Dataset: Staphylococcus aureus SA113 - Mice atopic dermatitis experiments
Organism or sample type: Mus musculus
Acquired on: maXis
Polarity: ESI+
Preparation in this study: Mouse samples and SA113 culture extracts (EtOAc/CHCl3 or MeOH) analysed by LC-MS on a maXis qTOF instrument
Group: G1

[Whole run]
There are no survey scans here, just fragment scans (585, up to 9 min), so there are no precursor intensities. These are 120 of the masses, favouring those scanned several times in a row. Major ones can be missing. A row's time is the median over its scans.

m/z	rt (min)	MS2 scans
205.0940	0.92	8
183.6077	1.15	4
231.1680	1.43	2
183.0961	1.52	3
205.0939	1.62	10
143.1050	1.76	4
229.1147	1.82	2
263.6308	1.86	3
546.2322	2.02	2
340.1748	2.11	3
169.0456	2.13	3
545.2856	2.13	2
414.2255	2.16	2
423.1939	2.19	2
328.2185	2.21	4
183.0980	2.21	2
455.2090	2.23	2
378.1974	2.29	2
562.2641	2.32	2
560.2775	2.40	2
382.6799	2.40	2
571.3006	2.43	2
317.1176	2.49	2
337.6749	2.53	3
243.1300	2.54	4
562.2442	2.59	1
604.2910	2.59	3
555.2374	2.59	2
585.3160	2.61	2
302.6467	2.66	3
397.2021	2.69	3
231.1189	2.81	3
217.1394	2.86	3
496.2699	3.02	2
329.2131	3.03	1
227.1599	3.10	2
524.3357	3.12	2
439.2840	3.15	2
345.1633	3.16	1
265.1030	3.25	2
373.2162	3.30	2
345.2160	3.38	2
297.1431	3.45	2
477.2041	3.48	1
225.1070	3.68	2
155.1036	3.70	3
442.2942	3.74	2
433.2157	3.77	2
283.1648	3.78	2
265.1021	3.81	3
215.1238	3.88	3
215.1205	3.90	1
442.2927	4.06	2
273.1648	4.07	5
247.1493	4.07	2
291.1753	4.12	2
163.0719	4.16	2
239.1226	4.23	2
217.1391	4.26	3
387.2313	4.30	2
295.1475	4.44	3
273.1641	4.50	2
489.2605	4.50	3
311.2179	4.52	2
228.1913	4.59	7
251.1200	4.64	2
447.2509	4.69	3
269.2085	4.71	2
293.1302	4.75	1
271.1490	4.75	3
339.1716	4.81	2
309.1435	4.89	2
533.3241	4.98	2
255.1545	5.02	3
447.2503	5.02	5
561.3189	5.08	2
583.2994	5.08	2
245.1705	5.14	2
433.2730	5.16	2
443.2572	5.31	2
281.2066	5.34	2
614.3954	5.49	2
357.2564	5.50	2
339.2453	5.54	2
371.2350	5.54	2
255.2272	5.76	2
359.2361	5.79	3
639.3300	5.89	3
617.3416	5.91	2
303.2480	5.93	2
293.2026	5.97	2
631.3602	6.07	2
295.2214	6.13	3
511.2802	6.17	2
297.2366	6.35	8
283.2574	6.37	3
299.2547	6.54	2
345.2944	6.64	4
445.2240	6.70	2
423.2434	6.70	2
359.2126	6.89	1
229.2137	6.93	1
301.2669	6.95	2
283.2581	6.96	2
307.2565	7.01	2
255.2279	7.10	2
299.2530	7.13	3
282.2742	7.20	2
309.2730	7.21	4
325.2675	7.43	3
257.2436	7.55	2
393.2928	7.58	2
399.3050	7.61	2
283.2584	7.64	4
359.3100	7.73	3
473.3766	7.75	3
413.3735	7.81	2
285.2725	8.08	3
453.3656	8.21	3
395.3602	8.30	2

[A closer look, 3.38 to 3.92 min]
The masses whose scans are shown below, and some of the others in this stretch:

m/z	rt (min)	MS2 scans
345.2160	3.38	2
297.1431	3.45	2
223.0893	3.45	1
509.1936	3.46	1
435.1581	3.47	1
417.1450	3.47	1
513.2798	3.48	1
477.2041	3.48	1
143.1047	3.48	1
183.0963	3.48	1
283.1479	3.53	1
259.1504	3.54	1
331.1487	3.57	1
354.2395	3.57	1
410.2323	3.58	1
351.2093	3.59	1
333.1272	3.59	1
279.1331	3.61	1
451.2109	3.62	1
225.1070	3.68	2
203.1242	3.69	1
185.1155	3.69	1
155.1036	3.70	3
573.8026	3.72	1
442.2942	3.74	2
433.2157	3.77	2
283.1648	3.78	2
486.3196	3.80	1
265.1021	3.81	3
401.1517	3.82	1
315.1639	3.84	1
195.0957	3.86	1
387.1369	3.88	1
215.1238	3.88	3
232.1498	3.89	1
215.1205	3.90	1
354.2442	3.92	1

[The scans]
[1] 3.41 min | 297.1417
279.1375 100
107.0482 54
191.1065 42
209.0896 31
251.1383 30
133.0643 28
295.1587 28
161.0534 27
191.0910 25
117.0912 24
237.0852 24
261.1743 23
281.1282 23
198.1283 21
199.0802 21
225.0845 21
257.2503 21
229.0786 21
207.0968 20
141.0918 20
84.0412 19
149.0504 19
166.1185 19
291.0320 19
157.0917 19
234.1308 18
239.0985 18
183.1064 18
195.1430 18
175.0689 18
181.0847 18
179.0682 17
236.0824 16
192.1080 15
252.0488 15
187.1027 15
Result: Losses from the precursor: CH2O2 to 251.1383. Ranked ion formulas (unconfirmed): C14H21N2O5+, score 0.56. The first would be C14H20N2O5 as [M+H]+. Under C14H21N2O5+: assigned ions: 279.1375 C14H19N2O4+, 251.1383 C13H19N2O3+, 237.0852 C11H13N2O4+, 207.0968 C7H15N2O5+, 191.1065 C12H15O2+, 191.0910 C8H15O5+, 181.0847 C10H13O3+, 179.0682 C5H11N2O5+, 141.0918 C8H13O2+, 133.0643 C9H9O+, 117.0912 C6H13O2+, 107.0482 C7H7O+. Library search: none.

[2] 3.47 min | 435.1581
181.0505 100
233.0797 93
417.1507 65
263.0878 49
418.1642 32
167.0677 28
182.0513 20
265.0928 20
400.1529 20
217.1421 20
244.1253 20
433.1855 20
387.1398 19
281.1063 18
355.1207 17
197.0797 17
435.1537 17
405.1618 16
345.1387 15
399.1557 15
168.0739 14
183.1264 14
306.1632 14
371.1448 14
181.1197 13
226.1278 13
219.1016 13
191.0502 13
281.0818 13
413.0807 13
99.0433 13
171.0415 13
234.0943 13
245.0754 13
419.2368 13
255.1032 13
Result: Losses from the precursor: H2O to 417.1507, CH2O2 + H2O to 371.1448. Ranked ion formulas (unconfirmed): C24H21F2N4O2+, score 0.25; C18H31N2O6S2+, score 0.13. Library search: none.

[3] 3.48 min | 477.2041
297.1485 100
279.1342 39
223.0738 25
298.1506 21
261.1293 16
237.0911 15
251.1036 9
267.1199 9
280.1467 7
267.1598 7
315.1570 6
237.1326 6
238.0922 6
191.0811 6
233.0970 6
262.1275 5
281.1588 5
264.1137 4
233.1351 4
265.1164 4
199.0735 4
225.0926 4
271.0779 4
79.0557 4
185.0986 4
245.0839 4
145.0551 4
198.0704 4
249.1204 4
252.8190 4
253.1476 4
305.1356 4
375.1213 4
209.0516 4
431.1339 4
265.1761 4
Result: Ranked ion formulas (unconfirmed): C20H33N2O11+, score 0.12. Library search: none.

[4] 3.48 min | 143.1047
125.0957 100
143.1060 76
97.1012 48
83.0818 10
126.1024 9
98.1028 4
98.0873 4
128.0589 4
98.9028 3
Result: Likely formula C8H14O2 ([M+H]+, ion C8H15O2+). Class: Lactones.
Fragment ions:
143.1060: precursor
125.0957: C8H13O+ (H2O lost)
97.1012: C7H13+ (CH2O2 lost)
Ranked candidates for C8H14O2 [M+H]+:
CCCC1CCCC(=O)O1 0.21
gamma-Octanolactone, CCCCC1CCC(=O)O1 0.12
other 0.67

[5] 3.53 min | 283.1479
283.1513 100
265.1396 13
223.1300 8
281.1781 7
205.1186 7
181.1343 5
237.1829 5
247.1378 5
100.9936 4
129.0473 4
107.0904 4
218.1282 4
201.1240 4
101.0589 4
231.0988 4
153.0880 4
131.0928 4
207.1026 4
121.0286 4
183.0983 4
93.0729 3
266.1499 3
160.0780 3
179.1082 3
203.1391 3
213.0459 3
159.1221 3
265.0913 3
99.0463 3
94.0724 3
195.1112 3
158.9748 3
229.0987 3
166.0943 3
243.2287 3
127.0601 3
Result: Losses from the precursor: H2O to 265.1396, C2H4O2 to 223.1300. No formula scored well. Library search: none.

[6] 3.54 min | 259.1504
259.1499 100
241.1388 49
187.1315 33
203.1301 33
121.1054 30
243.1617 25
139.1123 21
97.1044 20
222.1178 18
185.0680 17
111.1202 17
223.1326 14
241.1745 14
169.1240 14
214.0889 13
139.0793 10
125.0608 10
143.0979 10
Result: Losses from the precursor: 2 H2O to 223.1326. By mass alone: 169.1240 C10H17O2+. No formula scored well. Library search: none.

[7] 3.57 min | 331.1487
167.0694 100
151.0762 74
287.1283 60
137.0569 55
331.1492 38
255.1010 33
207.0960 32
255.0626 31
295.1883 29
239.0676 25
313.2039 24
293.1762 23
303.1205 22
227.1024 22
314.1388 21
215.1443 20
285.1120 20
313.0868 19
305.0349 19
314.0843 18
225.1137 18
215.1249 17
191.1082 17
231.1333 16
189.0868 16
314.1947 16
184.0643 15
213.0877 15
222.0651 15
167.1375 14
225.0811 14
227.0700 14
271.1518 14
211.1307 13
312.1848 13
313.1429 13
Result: Losses from the precursor: H2O to 313.1429, C2H4 to 303.1205, C2H6O to 285.1120. No formula scored well. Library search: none.

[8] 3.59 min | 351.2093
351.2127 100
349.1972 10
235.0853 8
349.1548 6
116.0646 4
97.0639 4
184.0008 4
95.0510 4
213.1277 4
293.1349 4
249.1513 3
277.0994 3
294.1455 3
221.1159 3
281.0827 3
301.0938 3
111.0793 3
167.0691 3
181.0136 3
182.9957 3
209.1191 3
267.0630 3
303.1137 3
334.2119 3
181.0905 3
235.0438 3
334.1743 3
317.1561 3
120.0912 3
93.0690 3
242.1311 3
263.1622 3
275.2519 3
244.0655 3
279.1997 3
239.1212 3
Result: By mass alone: 95.0510 C6H7O+. No formula scored well. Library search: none.

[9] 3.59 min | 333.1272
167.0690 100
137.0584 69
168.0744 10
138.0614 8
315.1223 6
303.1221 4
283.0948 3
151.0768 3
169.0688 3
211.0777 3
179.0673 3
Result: Best ion formula, uncertain: C18H21O6+. This scan alone may not settle the call.
Fragment ions:
315.1223: C18H19O5+ (H2O lost)
303.1221: C17H19O5+ (CH2O lost)
167.0690: C9H11O3+ (C9H10O3 lost)
137.0584: C8H9O2+ (C10H12O4 lost)

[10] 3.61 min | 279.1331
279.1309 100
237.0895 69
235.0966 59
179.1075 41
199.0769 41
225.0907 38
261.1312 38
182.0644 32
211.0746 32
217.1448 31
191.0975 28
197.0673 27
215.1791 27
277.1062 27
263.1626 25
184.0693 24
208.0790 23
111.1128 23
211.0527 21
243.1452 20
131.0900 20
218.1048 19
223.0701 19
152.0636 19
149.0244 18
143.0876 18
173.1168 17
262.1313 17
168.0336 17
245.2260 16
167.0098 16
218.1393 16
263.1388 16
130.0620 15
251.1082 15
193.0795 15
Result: Losses from the precursor: C3H6 to 237.0895, C5H8 to 211.0746. Ranked ion formulas (unconfirmed): C14H19N2O4+, score 0.11. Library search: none.

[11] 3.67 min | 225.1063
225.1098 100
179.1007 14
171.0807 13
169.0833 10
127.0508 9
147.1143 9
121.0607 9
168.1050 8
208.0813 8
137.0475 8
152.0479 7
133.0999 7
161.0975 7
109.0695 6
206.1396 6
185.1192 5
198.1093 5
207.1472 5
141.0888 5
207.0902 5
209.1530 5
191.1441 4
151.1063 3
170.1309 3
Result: Losses from the precursor: NH3 to 208.0813, C2H2O3 to 151.1063. No formula scored well. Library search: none.

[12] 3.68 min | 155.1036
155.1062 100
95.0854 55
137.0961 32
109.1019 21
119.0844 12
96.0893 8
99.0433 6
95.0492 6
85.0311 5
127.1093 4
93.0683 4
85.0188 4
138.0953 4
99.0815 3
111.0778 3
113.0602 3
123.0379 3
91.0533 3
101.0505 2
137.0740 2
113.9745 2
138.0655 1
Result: Likely formula C9H14O2 ([M+H]+, ion C9H15O2+). Class: Lactones.
Fragment ions:
155.1062: precursor
137.0961: C9H13O+ (H2O lost)
119.0844: C9H11+ (2 H2O lost)
113.0602: C6H9O2+ (C3H6 lost)
109.1019: C8H13+ (CH2O2 lost)
99.0815: C6H11O+ (C3H4O lost)
99.0433: C5H7O2+ (C4H8 lost)
95.0854: C7H11+ (C2H4O2 lost)
95.0492: C6H7O+ (C3H8O lost)
91.0533: C7H7+
Ranked candidates for C9H14O2 [M+H]+:
Octahydrocoumarin, trans-(-)-, O=C1CCC2CCCCC2O1 0.33
5-pent-1-enyloxolan-2-one, CCCC=CC1CCC(=O)O1 0.18
5-(3-methylbut-1-enyl)oxolan-2-one, CC(C)C=CC1CCC(=O)O1 0.05
5-(2,2-dimethylcyclopropyl)oxolan-2-one, CC1(C)CC1C1CCC(=O)O1 0.03
other 0.41

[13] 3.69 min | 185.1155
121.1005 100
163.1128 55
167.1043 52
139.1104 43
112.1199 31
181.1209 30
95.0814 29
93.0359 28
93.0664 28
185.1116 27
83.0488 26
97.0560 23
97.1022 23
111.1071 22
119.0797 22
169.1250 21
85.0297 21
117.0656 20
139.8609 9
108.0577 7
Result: Likely formula C10H16O3 ([M+H]+, ion C10H17O3+).

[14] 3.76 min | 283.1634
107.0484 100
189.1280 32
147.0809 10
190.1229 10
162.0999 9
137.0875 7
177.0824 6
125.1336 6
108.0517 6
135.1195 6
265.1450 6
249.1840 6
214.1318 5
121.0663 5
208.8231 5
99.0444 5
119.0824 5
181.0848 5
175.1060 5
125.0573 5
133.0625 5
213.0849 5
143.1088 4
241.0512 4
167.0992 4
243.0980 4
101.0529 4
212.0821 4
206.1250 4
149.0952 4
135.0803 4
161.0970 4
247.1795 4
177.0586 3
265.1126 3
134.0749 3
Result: By mass alone: 125.1336 C9H17+. Ranked ion formulas (unconfirmed): C14H23N2O4+, score 0.34. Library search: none.

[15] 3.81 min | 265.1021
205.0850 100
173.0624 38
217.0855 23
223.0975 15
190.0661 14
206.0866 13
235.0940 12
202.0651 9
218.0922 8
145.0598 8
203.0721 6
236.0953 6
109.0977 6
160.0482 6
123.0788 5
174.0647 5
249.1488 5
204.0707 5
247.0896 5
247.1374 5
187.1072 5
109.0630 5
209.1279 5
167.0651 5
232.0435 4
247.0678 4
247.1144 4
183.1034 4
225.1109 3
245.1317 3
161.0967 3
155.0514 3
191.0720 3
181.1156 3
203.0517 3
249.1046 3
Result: Ion formula C14H17O5+; adduct and structure open. This scan alone may not settle the call.
Fragment ions:
223.0975: C12H15O4+ (C2H2O lost)
217.0855: C13H13O3+ (CH4O2 lost)
205.0850: C12H13O3+ (C2H4O2 lost)
203.0721: C12H11O3+ (C2H6O2 lost)
Ranked candidates for C14H16O5 [M+H]+:
COC(=O)C=CC=Cc1cc(OC)c(O)c(OC)c1 0.12
other 0.88

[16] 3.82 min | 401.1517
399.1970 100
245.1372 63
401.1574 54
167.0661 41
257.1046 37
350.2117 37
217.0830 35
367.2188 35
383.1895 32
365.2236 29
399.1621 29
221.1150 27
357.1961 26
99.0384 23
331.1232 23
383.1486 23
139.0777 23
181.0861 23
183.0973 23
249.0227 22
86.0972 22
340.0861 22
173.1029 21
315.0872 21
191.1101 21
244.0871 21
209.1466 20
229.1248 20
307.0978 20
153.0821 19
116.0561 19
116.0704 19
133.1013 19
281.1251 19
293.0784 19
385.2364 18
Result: By mass alone: 116.0704 C5H10NO2+, 86.0972 C5H12N+. No formula scored well. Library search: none.

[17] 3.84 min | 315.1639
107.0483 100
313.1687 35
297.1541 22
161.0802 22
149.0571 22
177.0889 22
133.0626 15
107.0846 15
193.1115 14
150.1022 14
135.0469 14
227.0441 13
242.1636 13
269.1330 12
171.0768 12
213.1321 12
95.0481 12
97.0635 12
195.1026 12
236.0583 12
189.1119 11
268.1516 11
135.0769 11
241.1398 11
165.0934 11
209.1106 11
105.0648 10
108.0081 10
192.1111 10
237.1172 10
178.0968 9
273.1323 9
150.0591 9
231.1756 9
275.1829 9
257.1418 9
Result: Losses from the precursor: H2O to 297.1541. By mass alone: 105.0648 C3H9N2O2+. No formula scored well. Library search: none.

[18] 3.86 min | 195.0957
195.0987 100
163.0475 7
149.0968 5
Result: Ion formula C9H16NaO3+; adduct and structure open. Another ion of the same compound would help confirm this.

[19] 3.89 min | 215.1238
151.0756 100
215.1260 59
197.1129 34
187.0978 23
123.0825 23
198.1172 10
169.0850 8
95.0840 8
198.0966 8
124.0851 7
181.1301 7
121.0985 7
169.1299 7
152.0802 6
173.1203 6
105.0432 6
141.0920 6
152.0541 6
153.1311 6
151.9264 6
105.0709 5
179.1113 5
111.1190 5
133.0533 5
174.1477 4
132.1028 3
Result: Best ion formula, uncertain: C11H19O4+. This scan alone may not settle the call.
Fragment ions:
215.1260: precursor
187.0978: C9H15O4+ (C2H4 lost)
169.0850: C9H13O3+ (C2H6O lost)
151.0756: C9H11O2+
141.0920: C8H13O2+ (C3H6O2 lost)
105.0709: C8H9+

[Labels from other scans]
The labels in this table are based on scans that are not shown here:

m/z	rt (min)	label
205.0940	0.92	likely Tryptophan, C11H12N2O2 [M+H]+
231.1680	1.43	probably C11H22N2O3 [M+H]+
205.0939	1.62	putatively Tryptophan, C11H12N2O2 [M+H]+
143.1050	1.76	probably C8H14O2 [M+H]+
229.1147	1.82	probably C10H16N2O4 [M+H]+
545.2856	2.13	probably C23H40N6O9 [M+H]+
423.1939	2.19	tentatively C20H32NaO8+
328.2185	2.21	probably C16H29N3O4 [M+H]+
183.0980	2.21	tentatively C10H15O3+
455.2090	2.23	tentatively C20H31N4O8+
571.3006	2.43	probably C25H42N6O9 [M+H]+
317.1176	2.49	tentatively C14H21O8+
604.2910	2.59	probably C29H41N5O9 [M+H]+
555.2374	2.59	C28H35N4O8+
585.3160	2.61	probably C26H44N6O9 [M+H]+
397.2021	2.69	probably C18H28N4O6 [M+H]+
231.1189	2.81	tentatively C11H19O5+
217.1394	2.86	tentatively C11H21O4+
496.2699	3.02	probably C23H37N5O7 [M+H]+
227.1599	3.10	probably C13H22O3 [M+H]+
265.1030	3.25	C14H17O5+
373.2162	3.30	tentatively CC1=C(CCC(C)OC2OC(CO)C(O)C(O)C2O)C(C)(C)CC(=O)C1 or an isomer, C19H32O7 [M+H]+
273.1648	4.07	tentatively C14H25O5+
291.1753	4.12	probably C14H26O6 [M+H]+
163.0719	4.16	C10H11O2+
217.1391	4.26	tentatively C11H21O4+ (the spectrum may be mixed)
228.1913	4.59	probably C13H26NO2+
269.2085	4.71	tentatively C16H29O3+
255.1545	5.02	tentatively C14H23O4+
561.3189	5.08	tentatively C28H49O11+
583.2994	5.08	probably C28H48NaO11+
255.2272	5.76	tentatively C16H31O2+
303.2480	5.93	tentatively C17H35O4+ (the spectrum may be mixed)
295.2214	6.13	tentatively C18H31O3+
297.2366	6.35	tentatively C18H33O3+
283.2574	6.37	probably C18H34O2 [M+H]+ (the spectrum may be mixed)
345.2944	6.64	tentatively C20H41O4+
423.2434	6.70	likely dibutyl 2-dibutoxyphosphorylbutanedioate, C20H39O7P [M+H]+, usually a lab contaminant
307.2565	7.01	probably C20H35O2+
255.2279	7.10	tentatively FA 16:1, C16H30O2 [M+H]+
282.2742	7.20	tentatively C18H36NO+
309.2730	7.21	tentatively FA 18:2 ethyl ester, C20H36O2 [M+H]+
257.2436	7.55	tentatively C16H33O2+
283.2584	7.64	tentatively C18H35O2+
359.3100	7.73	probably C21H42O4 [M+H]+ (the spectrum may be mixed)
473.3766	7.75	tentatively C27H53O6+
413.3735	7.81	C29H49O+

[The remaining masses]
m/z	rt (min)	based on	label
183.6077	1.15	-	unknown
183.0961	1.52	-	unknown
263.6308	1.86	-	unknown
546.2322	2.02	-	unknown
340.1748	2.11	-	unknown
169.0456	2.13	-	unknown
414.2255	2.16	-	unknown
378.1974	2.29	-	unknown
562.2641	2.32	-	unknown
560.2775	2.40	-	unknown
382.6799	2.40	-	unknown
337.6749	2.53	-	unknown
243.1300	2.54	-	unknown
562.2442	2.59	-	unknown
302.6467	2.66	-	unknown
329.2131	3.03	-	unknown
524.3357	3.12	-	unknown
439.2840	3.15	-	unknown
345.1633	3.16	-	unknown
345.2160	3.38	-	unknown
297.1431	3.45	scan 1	unknown
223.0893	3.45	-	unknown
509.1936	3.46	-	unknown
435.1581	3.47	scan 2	unknown
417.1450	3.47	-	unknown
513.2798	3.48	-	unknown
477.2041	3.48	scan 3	unknown
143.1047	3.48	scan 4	probably C8H14O2 [M+H]+
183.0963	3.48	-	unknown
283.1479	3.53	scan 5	unknown
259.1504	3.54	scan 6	unknown
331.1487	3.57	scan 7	unknown
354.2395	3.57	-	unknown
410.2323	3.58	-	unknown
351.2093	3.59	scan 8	unknown
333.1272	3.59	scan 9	tentatively C18H21O6+
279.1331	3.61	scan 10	unknown
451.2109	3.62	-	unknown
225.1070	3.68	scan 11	unknown
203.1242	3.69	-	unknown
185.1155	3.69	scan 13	probably C10H16O3 [M+H]+
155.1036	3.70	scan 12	probably C9H14O2 [M+H]+
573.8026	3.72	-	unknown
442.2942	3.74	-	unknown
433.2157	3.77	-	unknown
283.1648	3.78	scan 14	unknown
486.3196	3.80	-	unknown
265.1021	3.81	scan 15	probably C14H17O5+
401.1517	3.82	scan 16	unknown
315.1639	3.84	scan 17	unknown
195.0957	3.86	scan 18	probably C9H16NaO3+
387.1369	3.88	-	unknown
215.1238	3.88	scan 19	tentatively C11H19O4+
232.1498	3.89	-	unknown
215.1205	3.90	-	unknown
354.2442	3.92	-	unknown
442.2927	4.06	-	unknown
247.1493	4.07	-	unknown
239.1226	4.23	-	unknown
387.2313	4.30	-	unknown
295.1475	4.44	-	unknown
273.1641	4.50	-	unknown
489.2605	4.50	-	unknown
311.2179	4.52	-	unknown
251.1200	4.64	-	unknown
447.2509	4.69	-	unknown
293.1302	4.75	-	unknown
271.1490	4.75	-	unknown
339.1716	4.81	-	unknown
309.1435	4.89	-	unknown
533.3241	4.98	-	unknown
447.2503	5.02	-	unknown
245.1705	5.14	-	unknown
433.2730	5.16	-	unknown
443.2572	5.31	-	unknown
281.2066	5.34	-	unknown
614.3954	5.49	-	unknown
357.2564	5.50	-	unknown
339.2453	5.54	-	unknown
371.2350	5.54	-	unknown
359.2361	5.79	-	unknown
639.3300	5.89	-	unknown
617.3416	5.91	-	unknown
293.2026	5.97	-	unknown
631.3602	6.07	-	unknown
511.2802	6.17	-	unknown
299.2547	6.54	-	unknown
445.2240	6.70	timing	probably [M+Na]+ of the molecule that gives 423.2434 (likely dibutyl 2-dibutoxyphosphorylbutanedioate), usually a lab contaminant
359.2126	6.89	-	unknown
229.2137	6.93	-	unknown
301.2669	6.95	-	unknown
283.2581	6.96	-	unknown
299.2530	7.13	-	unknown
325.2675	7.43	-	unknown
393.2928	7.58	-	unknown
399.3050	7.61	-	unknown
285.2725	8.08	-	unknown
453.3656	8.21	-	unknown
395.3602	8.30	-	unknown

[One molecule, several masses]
- At 6.70 min, 2 masses probably come from one molecule, likely dibutyl 2-dibutoxyphosphorylbutanedioate (C20H39O7P), usually a lab contaminant: 423.2434 [M+H]+ and 445.2240 [M+Na]+.